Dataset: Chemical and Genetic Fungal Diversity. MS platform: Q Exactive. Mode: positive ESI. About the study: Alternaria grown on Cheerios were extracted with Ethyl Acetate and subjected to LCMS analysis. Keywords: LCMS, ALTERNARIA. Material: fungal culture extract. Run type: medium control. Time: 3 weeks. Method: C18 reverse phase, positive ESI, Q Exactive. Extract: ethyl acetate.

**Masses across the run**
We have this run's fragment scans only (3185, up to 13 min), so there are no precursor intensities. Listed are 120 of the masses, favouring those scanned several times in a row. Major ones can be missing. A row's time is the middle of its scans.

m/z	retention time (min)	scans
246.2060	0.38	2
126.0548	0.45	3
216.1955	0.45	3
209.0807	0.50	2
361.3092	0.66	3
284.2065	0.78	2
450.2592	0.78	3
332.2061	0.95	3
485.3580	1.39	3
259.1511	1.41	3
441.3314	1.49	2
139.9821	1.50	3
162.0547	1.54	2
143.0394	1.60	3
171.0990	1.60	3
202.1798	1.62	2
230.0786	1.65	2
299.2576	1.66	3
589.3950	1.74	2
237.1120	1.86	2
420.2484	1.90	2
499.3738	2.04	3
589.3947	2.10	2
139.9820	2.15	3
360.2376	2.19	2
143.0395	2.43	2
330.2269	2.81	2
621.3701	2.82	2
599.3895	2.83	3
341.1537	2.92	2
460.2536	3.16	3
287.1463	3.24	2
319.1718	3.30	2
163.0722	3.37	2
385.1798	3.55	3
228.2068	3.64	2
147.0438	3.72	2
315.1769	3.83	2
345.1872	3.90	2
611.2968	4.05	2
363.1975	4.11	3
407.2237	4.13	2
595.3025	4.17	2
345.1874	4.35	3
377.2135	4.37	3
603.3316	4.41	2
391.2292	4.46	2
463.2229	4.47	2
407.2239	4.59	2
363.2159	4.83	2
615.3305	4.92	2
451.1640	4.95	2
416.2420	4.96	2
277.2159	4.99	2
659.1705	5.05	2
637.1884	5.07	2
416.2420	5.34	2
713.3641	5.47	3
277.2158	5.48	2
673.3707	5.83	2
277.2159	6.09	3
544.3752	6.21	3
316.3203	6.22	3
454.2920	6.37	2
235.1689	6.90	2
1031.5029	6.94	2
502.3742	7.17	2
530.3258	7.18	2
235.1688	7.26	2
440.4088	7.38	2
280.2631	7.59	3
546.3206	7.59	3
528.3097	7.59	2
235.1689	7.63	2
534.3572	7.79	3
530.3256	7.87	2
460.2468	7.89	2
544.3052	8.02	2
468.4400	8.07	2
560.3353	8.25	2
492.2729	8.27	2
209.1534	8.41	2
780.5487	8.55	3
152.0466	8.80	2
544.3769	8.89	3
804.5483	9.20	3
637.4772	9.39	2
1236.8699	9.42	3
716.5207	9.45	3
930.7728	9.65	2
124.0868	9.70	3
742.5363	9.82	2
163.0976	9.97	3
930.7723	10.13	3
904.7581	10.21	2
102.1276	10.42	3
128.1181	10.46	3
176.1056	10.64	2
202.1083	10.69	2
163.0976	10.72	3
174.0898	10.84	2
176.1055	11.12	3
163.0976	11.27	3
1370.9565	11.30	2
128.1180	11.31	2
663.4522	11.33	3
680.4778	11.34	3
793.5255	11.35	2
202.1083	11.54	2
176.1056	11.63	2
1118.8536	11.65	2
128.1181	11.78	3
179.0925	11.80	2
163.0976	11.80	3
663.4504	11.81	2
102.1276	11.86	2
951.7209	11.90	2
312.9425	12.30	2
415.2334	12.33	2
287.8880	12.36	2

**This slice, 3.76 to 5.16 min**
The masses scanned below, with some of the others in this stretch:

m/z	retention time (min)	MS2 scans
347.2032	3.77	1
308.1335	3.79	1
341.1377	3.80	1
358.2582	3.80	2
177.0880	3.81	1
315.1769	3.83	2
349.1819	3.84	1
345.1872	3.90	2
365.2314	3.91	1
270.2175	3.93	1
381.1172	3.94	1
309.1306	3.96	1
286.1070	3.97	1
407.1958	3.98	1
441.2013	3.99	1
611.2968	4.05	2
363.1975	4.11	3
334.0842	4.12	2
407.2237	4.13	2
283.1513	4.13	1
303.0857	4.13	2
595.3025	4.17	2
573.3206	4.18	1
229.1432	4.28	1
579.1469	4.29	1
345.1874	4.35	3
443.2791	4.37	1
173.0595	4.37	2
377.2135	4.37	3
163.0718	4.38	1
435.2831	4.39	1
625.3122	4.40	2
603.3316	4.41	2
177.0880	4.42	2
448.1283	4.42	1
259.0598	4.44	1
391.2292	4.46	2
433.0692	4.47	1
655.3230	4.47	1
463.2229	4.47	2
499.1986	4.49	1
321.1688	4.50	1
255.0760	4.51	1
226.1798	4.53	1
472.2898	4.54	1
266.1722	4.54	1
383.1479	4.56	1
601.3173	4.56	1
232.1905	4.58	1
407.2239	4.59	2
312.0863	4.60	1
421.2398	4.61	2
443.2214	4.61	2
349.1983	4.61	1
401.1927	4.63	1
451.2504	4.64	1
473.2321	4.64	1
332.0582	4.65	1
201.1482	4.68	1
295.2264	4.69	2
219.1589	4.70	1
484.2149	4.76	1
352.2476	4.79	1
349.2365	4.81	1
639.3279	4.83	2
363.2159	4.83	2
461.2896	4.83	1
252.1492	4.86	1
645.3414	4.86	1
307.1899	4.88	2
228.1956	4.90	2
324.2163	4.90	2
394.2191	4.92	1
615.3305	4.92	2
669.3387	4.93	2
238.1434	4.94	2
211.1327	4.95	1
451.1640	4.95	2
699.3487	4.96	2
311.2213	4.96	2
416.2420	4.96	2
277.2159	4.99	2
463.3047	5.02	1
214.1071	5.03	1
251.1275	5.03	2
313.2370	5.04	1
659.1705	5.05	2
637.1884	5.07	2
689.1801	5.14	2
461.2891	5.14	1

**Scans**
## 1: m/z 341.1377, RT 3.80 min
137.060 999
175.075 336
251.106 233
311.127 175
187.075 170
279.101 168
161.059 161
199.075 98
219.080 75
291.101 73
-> Ion formula C20H21O5+; adduct and structure open.
Assigned peaks: 311.127: C19H19O4+; 291.101: C19H15O3+; 279.101: C18H15O3+; 251.106: C17H15O2+; 219.080: C16H11O+; 199.075: C13H11O2+; 187.075: C12H11O2+; 175.075: C11H11O2+; 161.059: C10H9O2+; 137.060: C8H9O2+

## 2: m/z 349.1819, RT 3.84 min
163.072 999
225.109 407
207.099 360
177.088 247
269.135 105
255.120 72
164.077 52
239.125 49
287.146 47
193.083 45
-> [M+H]+ of C12H24N6O6; a weak lead is COCN(CO)c1nc(N(CO)CO)nc(N(COC)COC)n1 or something close to it. Likely class: Organonitrogen compounds.
Assigned peaks: 287.146: C10H19N6O4+; 269.135: C10H17N6O3+; 255.120: C9H15N6O3+; 239.125: C9H15N6O2+; 177.088: C7H9N6+; 163.072: C6H7N6+

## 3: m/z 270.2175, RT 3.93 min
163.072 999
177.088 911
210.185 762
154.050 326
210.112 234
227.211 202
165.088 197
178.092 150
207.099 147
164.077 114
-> Neutral losses: HNCO to 227.211. Formula: undetermined. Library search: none.

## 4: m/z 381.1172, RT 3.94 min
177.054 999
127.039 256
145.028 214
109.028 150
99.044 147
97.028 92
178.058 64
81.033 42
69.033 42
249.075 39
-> Ion formula C18H21O9+; adduct and structure open. Likely class: Cinnamic acids and derivatives.
Assigned peaks: 177.054: C10H9O3+; 145.028: C9H5O2+; 127.039: C6H7O3+; 109.028: C6H5O2+; 99.044: C5H7O2+; 97.028: C5H5O2+; 81.033: C5H5O+; 69.033: C4H5O+
Structure candidates for C18H22O10 [M+H-H2O]+, most likely first: COc1cc(C=CC(=O)OCC2OC(O)C(O)C(OC(C)=O)C2O)ccc1O (in silico) (9%); COc1cc(C=CC(=O)OC2C(O)OC(CO)C(O)C2OC(C)=O)ccc1O (5%); COc1cc(C=CC(=O)OCC2OC(O)C(O)C(O)C2OC(C)=O)ccc1O (in silico) (3%); something else (83%)

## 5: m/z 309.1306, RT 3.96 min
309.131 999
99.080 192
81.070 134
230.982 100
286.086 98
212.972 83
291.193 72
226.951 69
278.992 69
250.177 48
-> Ion formula C14H22NaO6+; adduct and structure open. This ion alone may not settle the call.
Assigned peaks: 309.131: C14H22NaO6+ (precursor); 99.080: C6H11O+; 81.070: C6H9+

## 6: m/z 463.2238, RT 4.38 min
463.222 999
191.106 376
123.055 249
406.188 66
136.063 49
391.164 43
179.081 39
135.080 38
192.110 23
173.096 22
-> Likely formula C27H31N2O5 ([M]+, ion C27H31N2O5+). Likely class: Benzene and substituted derivatives.
Assigned peaks: 463.222: C27H31N2O5+ (precursor); 406.188: C24H26N2O4+•; 391.164: C23H23N2O4+; 191.106: C12H15O2+; 179.081: C9H11N2O2+; 173.096: C12H13O+; 136.063: C7H8N2O+•; 135.080: C9H11O+; 123.055: C6H7N2O+
Structure candidates for C27H31N2O5 [M]+, most likely first: CC(C)(c1ccc(OCC(O)C[n+]2cccc(C(N)=O)c2)cc1)c1ccc(OCC2CO2)cc1 (in silico) (13%); something else (87%)

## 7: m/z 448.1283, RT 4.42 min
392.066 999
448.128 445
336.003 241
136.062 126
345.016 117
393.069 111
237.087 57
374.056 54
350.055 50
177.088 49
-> Neutral losses: C4H8 to 392.066. By mass alone: 136.062 C5H6N5+. Formula: undetermined. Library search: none.

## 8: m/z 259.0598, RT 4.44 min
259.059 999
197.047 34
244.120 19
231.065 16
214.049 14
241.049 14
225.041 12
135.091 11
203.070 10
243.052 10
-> Likely formula C14H10O5 ([M+H]+, ion C14H11O5+).

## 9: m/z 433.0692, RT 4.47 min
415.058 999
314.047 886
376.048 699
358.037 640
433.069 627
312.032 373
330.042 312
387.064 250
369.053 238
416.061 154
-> Likely iron adduct ion: FeC18H21N2O7+.

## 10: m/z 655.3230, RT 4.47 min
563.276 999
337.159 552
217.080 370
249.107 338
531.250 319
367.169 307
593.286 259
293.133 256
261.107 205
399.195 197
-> Formula: undetermined. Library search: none.

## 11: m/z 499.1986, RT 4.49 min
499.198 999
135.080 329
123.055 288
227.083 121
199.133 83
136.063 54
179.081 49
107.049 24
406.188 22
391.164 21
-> Ion formula probably C28H27N4O5+. This scan alone may not settle the call.
Assigned peaks: 499.198: C28H27N4O5+ (precursor); 391.164: C23H23N2O4+; 179.081: C9H11N2O2+; 136.063: C7H8N2O+•; 135.080: C9H11O+; 123.055: C6H7N2O+; 107.049: C7H7O+

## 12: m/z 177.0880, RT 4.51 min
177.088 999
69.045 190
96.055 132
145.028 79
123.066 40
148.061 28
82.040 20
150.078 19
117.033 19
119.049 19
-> Ion formula probably C7H9N6+. Possibly formed in the source.
Assigned peaks: 177.088: C7H9N6+ (precursor); 150.078: C6H8N5+; 148.061: C6H6N5+; 123.066: C5H7N4+; 96.055: C4H6N3+; 82.040: C3H4N3+; 69.045: C3H5N2+

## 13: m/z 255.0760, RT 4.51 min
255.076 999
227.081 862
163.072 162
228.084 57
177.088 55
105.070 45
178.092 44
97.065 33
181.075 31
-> Likely formula C14H10N2O3 ([M+H]+, ion C14H11N2O3+).
Assigned peaks: 255.076: C14H11N2O3+ (precursor); 227.081: C13H11N2O2+
Structure candidates for C14H10N2O3 [M+H]+, most likely first: 9H-Pyrido(3,4-b)indole-3-carboxylic acid, 1-acetyl-, CC(=O)c1nc(C(=O)O)cc2c1[nH]c1ccccc12 (28%); 5-methyl-4-oxo-1H-1,10-phenanthroline-2-carboxylic acid, Cc1cc2cccnc2c2[nH]c(C(=O)O)cc(=O)c12 (4%); something else (68%)

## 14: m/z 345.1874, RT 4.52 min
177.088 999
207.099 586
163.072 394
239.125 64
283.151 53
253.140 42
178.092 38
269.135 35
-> Ion formula probably C13H25N6O5+. This ion alone may not settle the call.
Assigned peaks: 283.151: C11H19N6O3+; 253.140: C10H17N6O2+; 239.125: C9H15N6O2+; 177.088: C7H9N6+; 163.072: C6H7N6+

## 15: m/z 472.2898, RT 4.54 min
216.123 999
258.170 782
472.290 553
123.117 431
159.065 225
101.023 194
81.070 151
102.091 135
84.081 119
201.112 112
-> Ion formula probably C24H42NO8+. This scan alone may not settle the call.
Assigned peaks: 472.290: C24H42NO8+ (precursor); 258.170: C13H24NO4+; 216.123: C10H18NO4+; 201.112: C10H17O4+; 159.065: C7H11O4+; 123.117: C9H15+; 102.091: C5H12NO+; 101.023: C4H5O3+; 84.081: C5H10N+; 81.070: C6H9+

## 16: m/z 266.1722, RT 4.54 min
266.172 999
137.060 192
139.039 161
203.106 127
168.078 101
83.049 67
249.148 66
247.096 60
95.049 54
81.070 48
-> By mass alone: 83.049 C5H7O+, 81.070 C6H9+. Formula: undetermined. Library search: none.

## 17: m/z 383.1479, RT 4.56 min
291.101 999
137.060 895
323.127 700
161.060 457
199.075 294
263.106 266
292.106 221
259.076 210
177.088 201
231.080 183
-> Ion formula C22H23O6+; adduct and structure open.
Assigned peaks: 323.127: C20H19O4+; 291.101: C19H15O3+; 263.106: C18H15O2+; 231.080: C17H11O+; 199.075: C13H11O2+; 161.060: C10H9O2+; 137.060: C8H9O2+

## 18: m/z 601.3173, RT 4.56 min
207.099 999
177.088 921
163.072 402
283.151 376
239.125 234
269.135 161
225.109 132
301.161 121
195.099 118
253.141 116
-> Formula: undetermined. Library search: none.

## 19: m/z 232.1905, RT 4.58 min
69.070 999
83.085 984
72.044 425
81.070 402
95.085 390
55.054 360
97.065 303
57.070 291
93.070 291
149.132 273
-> Likely formula C12H25NO3 ([M+H]+, ion C12H26NO3+).
Assigned peaks: 149.132: C11H17+; 97.065: C6H9O+; 95.085: C7H11+; 93.070: C7H9+; 83.085: C6H11+; 81.070: C6H9+; 72.044: C3H6NO+; 69.070: C5H9+; 57.070: C4H9+; 55.054: C4H7+

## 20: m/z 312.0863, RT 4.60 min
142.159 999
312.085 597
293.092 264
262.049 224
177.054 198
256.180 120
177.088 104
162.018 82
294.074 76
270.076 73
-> Ion formula probably C17H14NO5+. This scan alone may not settle the call.

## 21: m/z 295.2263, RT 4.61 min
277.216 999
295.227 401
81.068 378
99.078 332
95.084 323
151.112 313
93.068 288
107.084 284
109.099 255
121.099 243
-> Ion formula C18H31O3+; adduct and structure open. This scan alone may not settle the call. Much of the strong signal is not assigned to this ion.

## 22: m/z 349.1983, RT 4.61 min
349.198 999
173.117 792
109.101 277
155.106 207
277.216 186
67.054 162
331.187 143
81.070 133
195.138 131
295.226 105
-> Ion formula probably C18H30NaO5+.
Assigned peaks: 349.198: C18H30NaO5+ (precursor); 331.187: C18H28NaO4+; 195.138: C12H19O2+; 173.117: C9H17O3+; 155.106: C9H15O2+; 109.101: C8H13+; 81.070: C6H9+; 67.054: C5H7+

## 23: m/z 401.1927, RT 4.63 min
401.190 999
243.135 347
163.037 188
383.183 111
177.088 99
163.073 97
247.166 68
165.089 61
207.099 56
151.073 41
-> Neutral losses: H2O to 383.183. Candidate ion formulas, none certain: C21H30NaO6+ 0.37. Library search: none.

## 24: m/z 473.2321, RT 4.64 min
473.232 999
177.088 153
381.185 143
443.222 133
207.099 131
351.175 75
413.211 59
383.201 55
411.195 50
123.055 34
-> Ion formula probably C17H34N6NaO8+.
Assigned peaks: 473.232: C17H34N6NaO8+ (precursor); 443.222: C16H32N6NaO7+; 413.211: C15H30N6NaO6+; 411.195: C15H28N6NaO6+; 383.201: C14H28N6NaO5+; 381.185: C14H26N6NaO5+; 123.055: C6H7N2O+

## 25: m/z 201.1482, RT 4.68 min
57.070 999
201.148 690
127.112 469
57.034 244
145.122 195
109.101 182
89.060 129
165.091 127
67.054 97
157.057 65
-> Ion formula C11H21O3+; adduct and structure open.
Assigned peaks: 201.148: C11H21O3+ (precursor); 145.122: C8H17O2+; 127.112: C8H15O+; 109.101: C8H13+; 67.054: C5H7+; 57.070: C4H9+; 57.034: C3H5O+

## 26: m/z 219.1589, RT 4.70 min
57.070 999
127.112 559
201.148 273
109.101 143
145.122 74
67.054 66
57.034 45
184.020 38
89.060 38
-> Lipid MG 8:0 (C11H22O4, [M+H]+), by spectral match. Class: monoacylglycerol.
Assigned peaks: 201.148: C11H21O3+; 145.122: C8H17O2+; 127.112: C8H15O+; 109.101: C8H13+; 89.060: C4H9O2+; 67.054: C5H7+; 57.070: C4H9+; 57.034: C3H5O+

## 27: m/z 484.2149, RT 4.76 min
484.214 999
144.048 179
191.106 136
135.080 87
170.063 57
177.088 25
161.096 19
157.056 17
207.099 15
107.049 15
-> By mass alone: 135.080 C9H11O+, 107.049 C7H7O+. Formula: undetermined. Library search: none.

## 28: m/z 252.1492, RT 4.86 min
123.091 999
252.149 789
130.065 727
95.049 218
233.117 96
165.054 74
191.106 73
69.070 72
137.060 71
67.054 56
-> By mass alone: 130.065 C9H8N+, 69.070 C5H9+, 67.054 C5H7+. Candidate ion formulas, none certain: C16H18N3+ 0.32. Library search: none.

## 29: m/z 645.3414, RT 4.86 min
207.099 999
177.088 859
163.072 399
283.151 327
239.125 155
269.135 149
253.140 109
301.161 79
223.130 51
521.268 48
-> Formula: undetermined. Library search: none.

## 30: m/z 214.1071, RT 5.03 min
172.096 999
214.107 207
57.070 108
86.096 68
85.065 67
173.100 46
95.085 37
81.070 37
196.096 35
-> Ion formula C10H16NO4+; adduct and structure open.
Assigned peaks: 214.107: C10H16NO4+ (precursor); 172.096: C8H14NO3+; 86.096: C5H12N+; 85.065: C5H9O+; 57.070: C4H9+

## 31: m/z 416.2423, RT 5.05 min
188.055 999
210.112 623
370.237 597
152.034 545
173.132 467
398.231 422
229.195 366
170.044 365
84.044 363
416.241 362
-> Likely formula C24H33NO5 ([M+H]+, ion C24H34NO5+).
Assigned peaks: 416.241: C24H34NO5+ (precursor); 370.237: C23H32NO3+; 229.195: C17H25+; 210.112: C11H16NO3+; 188.055: C7H10NO5+; 173.132: C13H17+; 170.044: C7H8NO4+; 152.034: C7H6NO3+; 84.044: C4H6NO+

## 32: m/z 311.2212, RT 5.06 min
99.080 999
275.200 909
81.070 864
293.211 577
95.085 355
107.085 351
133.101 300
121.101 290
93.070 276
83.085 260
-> Ion formula C18H31O4+; adduct and structure open.
Assigned peaks: 293.211: C18H29O3+; 275.200: C18H27O2+; 133.101: C10H13+; 121.101: C9H13+; 107.085: C8H11+; 99.080: C6H11O+; 95.085: C7H11+; 93.070: C7H9+; 83.085: C6H11+; 81.070: C6H9+

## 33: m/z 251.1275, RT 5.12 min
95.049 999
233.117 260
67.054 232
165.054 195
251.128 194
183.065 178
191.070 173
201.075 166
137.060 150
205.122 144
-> Likely formula C14H18O4 ([M+H]+, ion C14H19O4+).
Assigned peaks: 251.128: C14H19O4+ (precursor); 233.117: C14H17O3+; 205.122: C13H17O2+; 191.070: C11H11O3+; 183.065: C9H11O4+; 165.054: C9H9O3+; 137.060: C8H9O2+; 95.049: C6H7O+; 67.054: C5H7+
Structure candidates for C14H18O4 [M+H]+, most likely first: CC=CC=CC(=O)CCC1(C)OC(O)=C(C)C1=O (15%); CC=CC=CC(=O)C1CC(C)(O)C(O)=C(C)C1=O (in silico) (3%); something else (82%)

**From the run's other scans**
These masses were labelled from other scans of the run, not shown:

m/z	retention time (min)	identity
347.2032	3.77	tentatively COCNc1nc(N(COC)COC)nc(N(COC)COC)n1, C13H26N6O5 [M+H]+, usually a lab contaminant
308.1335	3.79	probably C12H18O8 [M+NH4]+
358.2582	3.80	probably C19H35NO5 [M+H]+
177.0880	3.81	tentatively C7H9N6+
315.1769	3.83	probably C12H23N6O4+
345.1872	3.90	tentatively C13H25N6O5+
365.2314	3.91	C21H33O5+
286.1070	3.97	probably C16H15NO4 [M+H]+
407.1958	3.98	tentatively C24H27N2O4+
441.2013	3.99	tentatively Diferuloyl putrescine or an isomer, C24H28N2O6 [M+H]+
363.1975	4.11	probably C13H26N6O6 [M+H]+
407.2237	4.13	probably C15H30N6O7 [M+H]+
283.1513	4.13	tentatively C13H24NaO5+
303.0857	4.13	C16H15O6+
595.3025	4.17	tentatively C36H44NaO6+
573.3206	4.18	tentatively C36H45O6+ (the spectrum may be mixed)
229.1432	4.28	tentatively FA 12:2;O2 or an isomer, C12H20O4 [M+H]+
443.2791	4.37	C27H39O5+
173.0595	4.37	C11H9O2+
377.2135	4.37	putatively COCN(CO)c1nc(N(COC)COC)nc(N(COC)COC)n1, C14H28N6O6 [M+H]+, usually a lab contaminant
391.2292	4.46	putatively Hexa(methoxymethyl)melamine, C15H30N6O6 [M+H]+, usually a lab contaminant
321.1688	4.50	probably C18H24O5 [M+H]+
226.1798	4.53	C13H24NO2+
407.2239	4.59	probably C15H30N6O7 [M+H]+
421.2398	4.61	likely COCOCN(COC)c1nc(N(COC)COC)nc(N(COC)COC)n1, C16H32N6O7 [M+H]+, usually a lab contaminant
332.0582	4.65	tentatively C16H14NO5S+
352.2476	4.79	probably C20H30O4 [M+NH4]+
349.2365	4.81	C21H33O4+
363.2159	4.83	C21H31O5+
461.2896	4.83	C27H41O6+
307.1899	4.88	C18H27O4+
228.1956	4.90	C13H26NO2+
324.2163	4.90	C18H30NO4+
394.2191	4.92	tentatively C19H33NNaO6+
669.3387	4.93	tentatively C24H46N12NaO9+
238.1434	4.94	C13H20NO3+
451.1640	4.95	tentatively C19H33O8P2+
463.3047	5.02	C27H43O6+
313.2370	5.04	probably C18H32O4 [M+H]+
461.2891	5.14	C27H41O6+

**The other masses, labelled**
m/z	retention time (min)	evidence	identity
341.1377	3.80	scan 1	C20H21O5+
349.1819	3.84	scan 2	tentatively COCN(CO)c1nc(N(CO)CO)nc(N(COC)COC)n1 or an isomer, C12H24N6O6 [M+H]+, usually a lab contaminant
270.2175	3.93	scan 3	no label
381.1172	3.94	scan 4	C18H21O9+
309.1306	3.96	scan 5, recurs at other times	probably C14H22NaO6+ (perhaps background, or a peak's tail)
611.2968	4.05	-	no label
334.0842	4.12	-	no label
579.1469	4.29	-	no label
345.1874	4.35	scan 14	tentatively C13H25N6O5+
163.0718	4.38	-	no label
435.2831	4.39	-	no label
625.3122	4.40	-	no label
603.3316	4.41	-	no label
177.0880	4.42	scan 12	tentatively C7H9N6+
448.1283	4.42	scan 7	no label
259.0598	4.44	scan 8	probably C14H10O5 [M+H]+
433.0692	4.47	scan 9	probably an iron adduct ion
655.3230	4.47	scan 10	no label
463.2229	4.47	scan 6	probably C27H31N2O5 [M]+
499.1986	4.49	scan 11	tentatively C28H27N4O5+
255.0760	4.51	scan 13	probably C14H10N2O3 [M+H]+
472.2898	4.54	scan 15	tentatively C24H42NO8+
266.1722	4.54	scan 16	no label
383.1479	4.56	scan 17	C22H23O6+
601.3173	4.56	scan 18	no label
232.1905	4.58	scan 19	probably C12H25NO3 [M+H]+
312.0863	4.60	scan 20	tentatively C17H14NO5+
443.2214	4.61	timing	probably [M+Na]+ of the molecule that gives 421.2398 (likely COCOCN(COC)c1nc(N(COC)COC)nc(N(COC)COC)n1), usually a lab contaminant
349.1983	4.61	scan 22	tentatively C18H30NaO5+
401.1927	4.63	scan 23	no label
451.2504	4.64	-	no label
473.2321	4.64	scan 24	tentatively C17H34N6NaO8+
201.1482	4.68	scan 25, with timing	probably [M+H-H2O]+ of the molecule that gives 219.1589 (putatively MG 8:0)
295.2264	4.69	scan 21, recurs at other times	probably C18H31O3+ (the spectrum may be mixed) (perhaps background, or a peak's tail)
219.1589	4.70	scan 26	putatively MG 8:0, C11H22O4 [M+H]+
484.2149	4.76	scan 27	no label
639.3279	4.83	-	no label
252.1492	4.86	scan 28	no label
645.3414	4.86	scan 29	no label
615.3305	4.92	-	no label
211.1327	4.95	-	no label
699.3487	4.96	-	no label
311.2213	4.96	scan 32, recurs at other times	C18H31O4+ (perhaps background, or a peak's tail)
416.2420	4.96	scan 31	probably C24H33NO5 [M+H]+
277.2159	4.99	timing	probably [M+H-2H2O]+ of the molecule that gives 313.2370 (C18H32O4)
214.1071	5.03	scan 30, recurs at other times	C10H16NO4+ (perhaps background, or a peak's tail)
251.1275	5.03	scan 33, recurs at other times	probably C14H18O4 [M+H]+ (perhaps background, or a peak's tail)
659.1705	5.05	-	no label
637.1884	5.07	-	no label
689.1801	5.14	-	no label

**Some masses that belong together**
- At 4.61 min, 2 masses probably come from one molecule, likely COCOCN(COC)c1nc(N(COC)COC)nc(N(COC)COC)n1 (C16H32N6O7), usually a lab contaminant: 421.2398 [M+H]+ and 443.2214 [M+Na]+.
- At 4.70 min, 2 masses probably come from one molecule, putatively MG 8:0 (C11H22O4): 219.1589 [M+H]+ and 201.1482 [M+H-H2O]+.
- At 5.04 min, 2 masses probably come from one molecule, C18H32O4: 313.2370 [M+H]+ and 277.2159 [M+H-2H2O]+.